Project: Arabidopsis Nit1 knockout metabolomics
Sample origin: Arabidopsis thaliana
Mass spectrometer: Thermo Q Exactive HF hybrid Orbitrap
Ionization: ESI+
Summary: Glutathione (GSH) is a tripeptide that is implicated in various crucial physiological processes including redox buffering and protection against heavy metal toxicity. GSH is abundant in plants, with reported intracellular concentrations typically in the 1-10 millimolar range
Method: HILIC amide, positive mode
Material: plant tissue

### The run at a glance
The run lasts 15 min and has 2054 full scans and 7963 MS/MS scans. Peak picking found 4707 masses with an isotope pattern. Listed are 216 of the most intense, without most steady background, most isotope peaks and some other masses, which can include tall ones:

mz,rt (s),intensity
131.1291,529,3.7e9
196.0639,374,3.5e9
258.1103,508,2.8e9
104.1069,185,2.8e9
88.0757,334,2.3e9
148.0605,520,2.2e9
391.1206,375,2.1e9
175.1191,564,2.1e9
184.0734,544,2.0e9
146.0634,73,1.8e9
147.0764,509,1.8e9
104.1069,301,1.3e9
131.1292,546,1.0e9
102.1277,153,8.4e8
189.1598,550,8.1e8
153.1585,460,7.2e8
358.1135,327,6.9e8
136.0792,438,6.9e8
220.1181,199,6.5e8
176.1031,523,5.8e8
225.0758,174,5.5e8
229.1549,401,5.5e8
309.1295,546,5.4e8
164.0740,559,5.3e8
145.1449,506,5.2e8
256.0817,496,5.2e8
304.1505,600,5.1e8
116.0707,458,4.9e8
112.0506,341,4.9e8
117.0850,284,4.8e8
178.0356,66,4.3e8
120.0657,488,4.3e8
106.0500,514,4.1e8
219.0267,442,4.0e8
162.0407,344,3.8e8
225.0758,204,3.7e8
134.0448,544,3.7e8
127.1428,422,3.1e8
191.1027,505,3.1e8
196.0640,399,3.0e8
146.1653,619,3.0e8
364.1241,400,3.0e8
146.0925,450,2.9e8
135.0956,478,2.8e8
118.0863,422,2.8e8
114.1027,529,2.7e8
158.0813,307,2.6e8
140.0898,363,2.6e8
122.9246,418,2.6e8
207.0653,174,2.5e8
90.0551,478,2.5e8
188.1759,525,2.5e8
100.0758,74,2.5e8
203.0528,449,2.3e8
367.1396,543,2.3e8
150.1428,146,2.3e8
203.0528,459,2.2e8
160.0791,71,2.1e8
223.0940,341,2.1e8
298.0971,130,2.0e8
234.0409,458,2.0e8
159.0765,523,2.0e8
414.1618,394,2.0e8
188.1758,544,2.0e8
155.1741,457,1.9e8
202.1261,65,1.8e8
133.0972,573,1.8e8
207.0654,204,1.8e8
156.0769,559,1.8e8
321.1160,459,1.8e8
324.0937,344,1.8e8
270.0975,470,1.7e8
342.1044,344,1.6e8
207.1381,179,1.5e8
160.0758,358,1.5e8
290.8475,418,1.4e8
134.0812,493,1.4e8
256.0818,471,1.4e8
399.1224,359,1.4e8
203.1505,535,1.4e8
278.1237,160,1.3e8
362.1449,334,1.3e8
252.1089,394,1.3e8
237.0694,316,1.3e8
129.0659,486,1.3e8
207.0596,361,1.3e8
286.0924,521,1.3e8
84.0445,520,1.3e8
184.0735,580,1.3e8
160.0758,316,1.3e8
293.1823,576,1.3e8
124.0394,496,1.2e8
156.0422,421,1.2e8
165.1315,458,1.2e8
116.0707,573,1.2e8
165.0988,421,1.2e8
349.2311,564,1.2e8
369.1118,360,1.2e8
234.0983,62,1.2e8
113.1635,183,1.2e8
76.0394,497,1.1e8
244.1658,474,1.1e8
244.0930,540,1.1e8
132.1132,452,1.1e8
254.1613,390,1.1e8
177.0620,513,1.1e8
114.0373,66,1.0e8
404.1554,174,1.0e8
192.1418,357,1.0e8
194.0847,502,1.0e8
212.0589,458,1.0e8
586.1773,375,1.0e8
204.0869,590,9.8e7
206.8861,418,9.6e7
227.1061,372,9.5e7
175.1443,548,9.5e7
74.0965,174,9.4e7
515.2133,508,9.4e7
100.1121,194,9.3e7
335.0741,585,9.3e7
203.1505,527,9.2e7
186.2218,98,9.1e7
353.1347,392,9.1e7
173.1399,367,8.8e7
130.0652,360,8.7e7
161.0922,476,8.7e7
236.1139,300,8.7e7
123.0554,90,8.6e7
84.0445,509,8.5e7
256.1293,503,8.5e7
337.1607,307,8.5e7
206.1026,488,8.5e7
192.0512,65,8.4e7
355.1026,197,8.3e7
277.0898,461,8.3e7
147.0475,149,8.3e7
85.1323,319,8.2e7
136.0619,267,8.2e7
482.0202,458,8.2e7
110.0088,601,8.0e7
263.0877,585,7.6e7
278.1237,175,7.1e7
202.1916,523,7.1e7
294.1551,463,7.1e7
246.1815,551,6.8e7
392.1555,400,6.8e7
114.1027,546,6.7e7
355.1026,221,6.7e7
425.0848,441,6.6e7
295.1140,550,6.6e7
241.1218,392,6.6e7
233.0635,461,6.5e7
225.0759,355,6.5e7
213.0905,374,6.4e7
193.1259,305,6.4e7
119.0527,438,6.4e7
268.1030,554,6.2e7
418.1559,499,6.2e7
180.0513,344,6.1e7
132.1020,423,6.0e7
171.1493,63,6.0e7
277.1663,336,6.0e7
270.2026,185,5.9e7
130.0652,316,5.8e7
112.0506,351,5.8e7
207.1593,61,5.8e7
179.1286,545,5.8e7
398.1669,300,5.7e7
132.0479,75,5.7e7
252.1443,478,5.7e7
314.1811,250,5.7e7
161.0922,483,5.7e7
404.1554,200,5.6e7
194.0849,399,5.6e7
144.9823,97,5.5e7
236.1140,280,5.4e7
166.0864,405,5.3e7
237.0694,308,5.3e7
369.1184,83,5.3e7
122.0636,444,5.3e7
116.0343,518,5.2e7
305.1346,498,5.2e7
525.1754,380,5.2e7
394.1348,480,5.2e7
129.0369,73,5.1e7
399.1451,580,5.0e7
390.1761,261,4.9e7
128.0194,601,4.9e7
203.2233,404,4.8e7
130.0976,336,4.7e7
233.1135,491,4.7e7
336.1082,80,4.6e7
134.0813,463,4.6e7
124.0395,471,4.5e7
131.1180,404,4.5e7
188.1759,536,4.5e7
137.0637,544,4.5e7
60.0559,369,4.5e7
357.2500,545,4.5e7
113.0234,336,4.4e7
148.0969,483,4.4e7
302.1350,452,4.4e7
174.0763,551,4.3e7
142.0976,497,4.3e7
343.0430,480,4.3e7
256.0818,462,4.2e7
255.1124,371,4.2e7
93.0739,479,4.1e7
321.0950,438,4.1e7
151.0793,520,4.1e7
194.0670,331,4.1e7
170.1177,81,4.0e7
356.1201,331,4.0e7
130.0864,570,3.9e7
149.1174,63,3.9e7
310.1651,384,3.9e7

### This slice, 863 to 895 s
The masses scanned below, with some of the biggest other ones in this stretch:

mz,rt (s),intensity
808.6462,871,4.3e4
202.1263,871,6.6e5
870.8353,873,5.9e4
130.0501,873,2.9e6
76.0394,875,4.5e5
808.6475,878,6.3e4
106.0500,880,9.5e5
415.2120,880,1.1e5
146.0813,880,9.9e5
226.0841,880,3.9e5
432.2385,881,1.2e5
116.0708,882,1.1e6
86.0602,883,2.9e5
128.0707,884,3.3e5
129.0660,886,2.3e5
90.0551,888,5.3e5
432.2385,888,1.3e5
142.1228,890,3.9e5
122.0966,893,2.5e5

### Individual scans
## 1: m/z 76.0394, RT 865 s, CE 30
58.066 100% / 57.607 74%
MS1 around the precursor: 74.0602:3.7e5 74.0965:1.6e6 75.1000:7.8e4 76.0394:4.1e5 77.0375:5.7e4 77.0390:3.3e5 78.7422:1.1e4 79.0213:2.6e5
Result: Ion formula probably C2H6NO2+. This scan alone may not settle the call. Some main peaks are unassigned, so the spectrum may be mixed.

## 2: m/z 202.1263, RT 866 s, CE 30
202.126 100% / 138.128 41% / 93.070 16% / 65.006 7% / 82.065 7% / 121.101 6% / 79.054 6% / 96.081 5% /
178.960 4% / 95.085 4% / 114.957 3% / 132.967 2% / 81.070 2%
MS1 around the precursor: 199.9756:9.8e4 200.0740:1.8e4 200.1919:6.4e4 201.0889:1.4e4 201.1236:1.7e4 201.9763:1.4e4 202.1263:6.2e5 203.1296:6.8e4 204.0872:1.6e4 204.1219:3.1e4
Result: Likely 9-methanesulfinylnonanenitrile, C[S+]([O-])CCCCCCCCC#N (C10H19NOS, [M+H]+). Class: Sulfoxides.
Annotated peaks: 202.126: C10H20NOS+ precursor; 138.128: C9H16N+ (piece *CCCCCCCCC#N); 121.101: C9H13+; 96.081: C6H10N+ (piece *CCCCCC#N); 95.085: C7H11+; 93.070: C7H9+; 82.065: C5H8N+ (piece *CCCCC#N); 81.070: C6H9+; 79.054: C6H7+; 65.006: CH5OS+
Ranked candidates for C10H19NOS [M+H]+: 9-methanesulfinylnonanenitrile, C[S+]([O-])CCCCCCCCC#N, p=0.78; something else, p=0.22

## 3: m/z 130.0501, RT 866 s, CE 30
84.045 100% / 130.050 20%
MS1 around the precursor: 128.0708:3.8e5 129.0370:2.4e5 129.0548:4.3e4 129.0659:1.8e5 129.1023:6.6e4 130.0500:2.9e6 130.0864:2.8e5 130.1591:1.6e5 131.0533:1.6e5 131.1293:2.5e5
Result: Likely formula C5H7NO3 ([M+H]+, ion C5H8NO3+).
Annotated peaks: 130.050: C5H8NO3+ precursor; 84.045: C4H6NO+ (loss of CH2O2)
Ranked candidates for C5H7NO3 [M+H]+: Pyroglutamic acid, O=C1CCC(C(=O)O)N1, p=0.30; 2-methylidene-1,3-oxazolidine-4-carboxylic acid, C=C1NC(C(=O)O)CO1, p=0.04; 6-oxa-1-azabicyclo[3.1.0]hexane-2-carboxylic acid, O=C(O)C1CCC2ON21, p=0.03; something else, p=0.63

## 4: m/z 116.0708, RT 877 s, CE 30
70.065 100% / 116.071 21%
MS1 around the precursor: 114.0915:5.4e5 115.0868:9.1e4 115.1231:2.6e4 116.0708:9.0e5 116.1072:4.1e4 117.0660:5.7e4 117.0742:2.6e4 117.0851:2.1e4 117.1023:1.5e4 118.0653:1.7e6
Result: Likely formula C5H9NO2 ([M+H]+, ion C5H10NO2+). Class: Carboxylic acids and derivatives. This scan alone may not settle the call.
Annotated peaks: 116.071: C5H10NO2+ precursor; 70.065: C4H8N+ (loss of CH2O2)
Ranked candidates for C5H9NO2 [M+H]+: Proline, O=C(O)C1CCCN1, p=0.32; something else, p=0.68

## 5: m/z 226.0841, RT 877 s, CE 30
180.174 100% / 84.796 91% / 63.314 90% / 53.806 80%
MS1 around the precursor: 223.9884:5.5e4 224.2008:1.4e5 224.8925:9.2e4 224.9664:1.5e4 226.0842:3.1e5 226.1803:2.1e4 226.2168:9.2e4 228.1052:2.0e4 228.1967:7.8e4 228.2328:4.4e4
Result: Composition C9H17KNO3+; not identified further. Another ion of the same compound would help confirm this.

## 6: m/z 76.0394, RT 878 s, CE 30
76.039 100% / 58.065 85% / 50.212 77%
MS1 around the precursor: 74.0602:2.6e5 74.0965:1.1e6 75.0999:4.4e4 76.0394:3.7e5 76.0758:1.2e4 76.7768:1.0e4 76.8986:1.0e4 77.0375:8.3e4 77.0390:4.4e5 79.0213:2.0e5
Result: Ion formula probably C2H6NO2+. This scan alone may not settle the call. Some main peaks are unassigned, so the spectrum may be mixed.

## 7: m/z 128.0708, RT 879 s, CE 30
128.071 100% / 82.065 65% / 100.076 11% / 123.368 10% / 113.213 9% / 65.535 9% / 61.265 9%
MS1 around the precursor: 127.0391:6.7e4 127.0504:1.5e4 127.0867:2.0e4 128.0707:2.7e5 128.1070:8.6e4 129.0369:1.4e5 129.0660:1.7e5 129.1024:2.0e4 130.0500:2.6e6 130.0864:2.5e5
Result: Composition C6H10NO2+; not identified further. This scan alone may not settle the call.
Annotated peaks: 128.071: C6H10NO2+ precursor; 100.076: C5H10NO+ (loss of CO); 82.065: C5H8N+ (loss of CH2O2)

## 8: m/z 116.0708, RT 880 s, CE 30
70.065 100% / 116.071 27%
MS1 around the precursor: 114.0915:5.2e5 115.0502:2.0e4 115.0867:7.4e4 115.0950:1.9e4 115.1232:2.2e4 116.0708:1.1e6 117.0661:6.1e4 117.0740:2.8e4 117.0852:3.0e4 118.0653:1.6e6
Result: Likely formula C5H9NO2 ([M+H]+, ion C5H10NO2+). Class: Carboxylic acids and derivatives. This scan alone may not settle the call.
Annotated peaks: 116.071: C5H10NO2+ precursor; 70.065: C4H8N+ (loss of CH2O2)
Ranked candidates for C5H9NO2 [M+H]+: Proline, O=C(O)C1CCCN1, p=0.32; something else, p=0.68

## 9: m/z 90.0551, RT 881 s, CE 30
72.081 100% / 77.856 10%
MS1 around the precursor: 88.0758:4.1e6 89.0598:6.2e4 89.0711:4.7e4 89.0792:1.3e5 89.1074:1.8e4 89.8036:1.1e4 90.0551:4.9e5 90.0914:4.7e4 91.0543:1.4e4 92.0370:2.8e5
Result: Composition C3H8NO2+; not identified further. This scan alone may not settle the call. Some main peaks are unassigned, so the spectrum may be mixed.

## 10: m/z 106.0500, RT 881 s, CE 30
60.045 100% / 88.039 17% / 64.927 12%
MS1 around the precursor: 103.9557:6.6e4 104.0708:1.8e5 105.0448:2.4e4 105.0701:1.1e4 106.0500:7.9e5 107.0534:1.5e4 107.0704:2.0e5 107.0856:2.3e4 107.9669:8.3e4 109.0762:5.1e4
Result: [M+H]+ of C3H7NO3; best candidate, uncertain: SERINE, NC(CO)C(=O)O. Class: Carboxylic acids and derivatives.
Annotated peaks: 88.039: C3H6NO2+ (loss of H2O); 60.045: C2H6NO+ (loss of CH2O2)
Ranked candidates for C3H7NO3 [M+H]+: SERINE, NC(CO)C(=O)O, p=0.62; something else, p=0.38

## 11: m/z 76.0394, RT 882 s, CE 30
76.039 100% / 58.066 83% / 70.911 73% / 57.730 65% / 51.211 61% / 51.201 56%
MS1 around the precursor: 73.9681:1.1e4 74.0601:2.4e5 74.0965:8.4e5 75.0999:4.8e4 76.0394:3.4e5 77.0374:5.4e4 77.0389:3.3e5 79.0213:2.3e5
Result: Ion formula probably C2H6NO2+. This scan alone may not settle the call. Some main peaks are unassigned, so the spectrum may be mixed.

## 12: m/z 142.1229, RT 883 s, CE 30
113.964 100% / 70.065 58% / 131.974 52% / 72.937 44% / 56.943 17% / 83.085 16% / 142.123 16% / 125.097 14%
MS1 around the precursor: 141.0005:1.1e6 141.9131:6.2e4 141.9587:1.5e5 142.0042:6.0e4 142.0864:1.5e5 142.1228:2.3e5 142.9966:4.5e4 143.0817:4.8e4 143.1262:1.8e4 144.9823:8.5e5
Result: Composition C8H16NO+; not identified further. May be an in-source fragment. Some main peaks are unassigned, so the spectrum may be mixed. The spectrum may be mixed.

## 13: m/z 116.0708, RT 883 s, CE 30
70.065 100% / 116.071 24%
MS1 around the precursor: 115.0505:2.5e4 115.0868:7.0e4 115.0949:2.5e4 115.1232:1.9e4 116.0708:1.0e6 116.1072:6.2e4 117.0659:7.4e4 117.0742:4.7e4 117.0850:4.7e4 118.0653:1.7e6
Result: Likely formula C5H9NO2 ([M+H]+, ion C5H10NO2+). Class: Carboxylic acids and derivatives. This scan alone may not settle the call.
Annotated peaks: 116.071: C5H10NO2+ precursor; 70.065: C4H8N+ (loss of CH2O2)
Ranked candidates for C5H9NO2 [M+H]+: Proline, O=C(O)C1CCCN1, p=0.32; something else, p=0.68

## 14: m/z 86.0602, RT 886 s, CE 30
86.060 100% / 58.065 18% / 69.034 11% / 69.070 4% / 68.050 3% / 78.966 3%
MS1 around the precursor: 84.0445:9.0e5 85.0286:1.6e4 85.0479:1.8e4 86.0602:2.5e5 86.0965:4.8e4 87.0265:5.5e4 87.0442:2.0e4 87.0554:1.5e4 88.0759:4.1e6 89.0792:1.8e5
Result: Composition C4H8NO+; not identified further. This scan alone may not settle the call.
Annotated peaks: 86.060: C4H8NO+ precursor; 69.034: C4H5O+ (loss of NH3); 68.050: C4H6N+ (loss of H2O); 58.065: C3H8N+ (loss of CO)

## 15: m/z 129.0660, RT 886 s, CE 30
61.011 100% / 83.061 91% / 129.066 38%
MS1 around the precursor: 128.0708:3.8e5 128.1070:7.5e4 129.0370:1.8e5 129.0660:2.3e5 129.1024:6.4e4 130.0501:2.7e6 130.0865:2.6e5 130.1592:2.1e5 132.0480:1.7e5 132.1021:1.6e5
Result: Likely formula C5H8N2O2 ([M+H]+, ion C5H9N2O2+). The spectrum may be mixed.

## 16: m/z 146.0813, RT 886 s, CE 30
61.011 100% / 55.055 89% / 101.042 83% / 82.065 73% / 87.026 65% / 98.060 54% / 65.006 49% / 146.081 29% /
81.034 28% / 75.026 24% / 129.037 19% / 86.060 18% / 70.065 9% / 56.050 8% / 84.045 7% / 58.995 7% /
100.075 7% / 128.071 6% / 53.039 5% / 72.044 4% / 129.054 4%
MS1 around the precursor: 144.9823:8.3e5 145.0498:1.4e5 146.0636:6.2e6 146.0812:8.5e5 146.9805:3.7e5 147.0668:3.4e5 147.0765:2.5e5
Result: Composition C6H12NO3+; not identified further. The spectrum may be mixed.

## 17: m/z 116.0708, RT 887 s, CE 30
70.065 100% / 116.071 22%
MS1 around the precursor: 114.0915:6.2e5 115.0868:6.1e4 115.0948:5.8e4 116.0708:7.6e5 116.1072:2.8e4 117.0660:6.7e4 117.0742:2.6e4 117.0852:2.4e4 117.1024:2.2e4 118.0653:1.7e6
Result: Likely formula C5H9NO2 ([M+H]+, ion C5H10NO2+). Class: Carboxylic acids and derivatives. This scan alone may not settle the call.
Annotated peaks: 116.071: C5H10NO2+ precursor; 70.065: C4H8N+ (loss of CH2O2)
Ranked candidates for C5H9NO2 [M+H]+: Proline, O=C(O)C1CCCN1, p=0.32; something else, p=0.68

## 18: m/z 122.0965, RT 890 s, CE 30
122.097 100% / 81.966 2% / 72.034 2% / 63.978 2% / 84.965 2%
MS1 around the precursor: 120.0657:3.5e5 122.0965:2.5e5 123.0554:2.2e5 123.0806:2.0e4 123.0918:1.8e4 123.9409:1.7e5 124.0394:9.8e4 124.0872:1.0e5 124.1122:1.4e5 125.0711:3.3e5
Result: Ion formula probably C8H12N+.

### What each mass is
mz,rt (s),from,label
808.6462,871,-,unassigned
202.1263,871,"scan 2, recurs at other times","likely 9-methanesulfinylnonanenitrile, C10H19NOS [M+H]+ (perhaps background, or a peak's tail)"
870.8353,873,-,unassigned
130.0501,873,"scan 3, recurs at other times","probably C5H7NO3 [M+H]+ (perhaps background, or a peak's tail)"
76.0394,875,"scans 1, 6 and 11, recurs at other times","tentatively C2H6NO2+ (the spectrum may be mixed) (perhaps background, or a peak's tail)"
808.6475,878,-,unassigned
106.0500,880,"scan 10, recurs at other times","tentatively SERINE, C3H7NO3 [M+H]+ (perhaps background, or a peak's tail)"
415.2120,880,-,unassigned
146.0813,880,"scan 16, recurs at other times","probably C6H12NO3+ (the spectrum may be mixed) (perhaps background, or a peak's tail)"
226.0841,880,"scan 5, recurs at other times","probably C9H17KNO3+ (perhaps background, or a peak's tail)"
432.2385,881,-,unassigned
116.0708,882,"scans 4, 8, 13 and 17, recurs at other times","probably C5H9NO2 [M+H]+ (perhaps background, or a peak's tail)"
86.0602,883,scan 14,probably C4H8NO+
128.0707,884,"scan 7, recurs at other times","probably C6H10NO2+ (perhaps background, or a peak's tail)"
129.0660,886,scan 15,probably C5H8N2O2 [M+H]+ (the spectrum may be mixed)
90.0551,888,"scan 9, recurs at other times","probably C3H8NO2+ (the spectrum may be mixed) (perhaps background, or a peak's tail)"
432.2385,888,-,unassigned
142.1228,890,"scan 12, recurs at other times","probably C8H16NO+ (the spectrum may be mixed) (perhaps background, or a peak's tail)"
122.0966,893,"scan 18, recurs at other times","tentatively C8H12N+ (perhaps background, or a peak's tail)"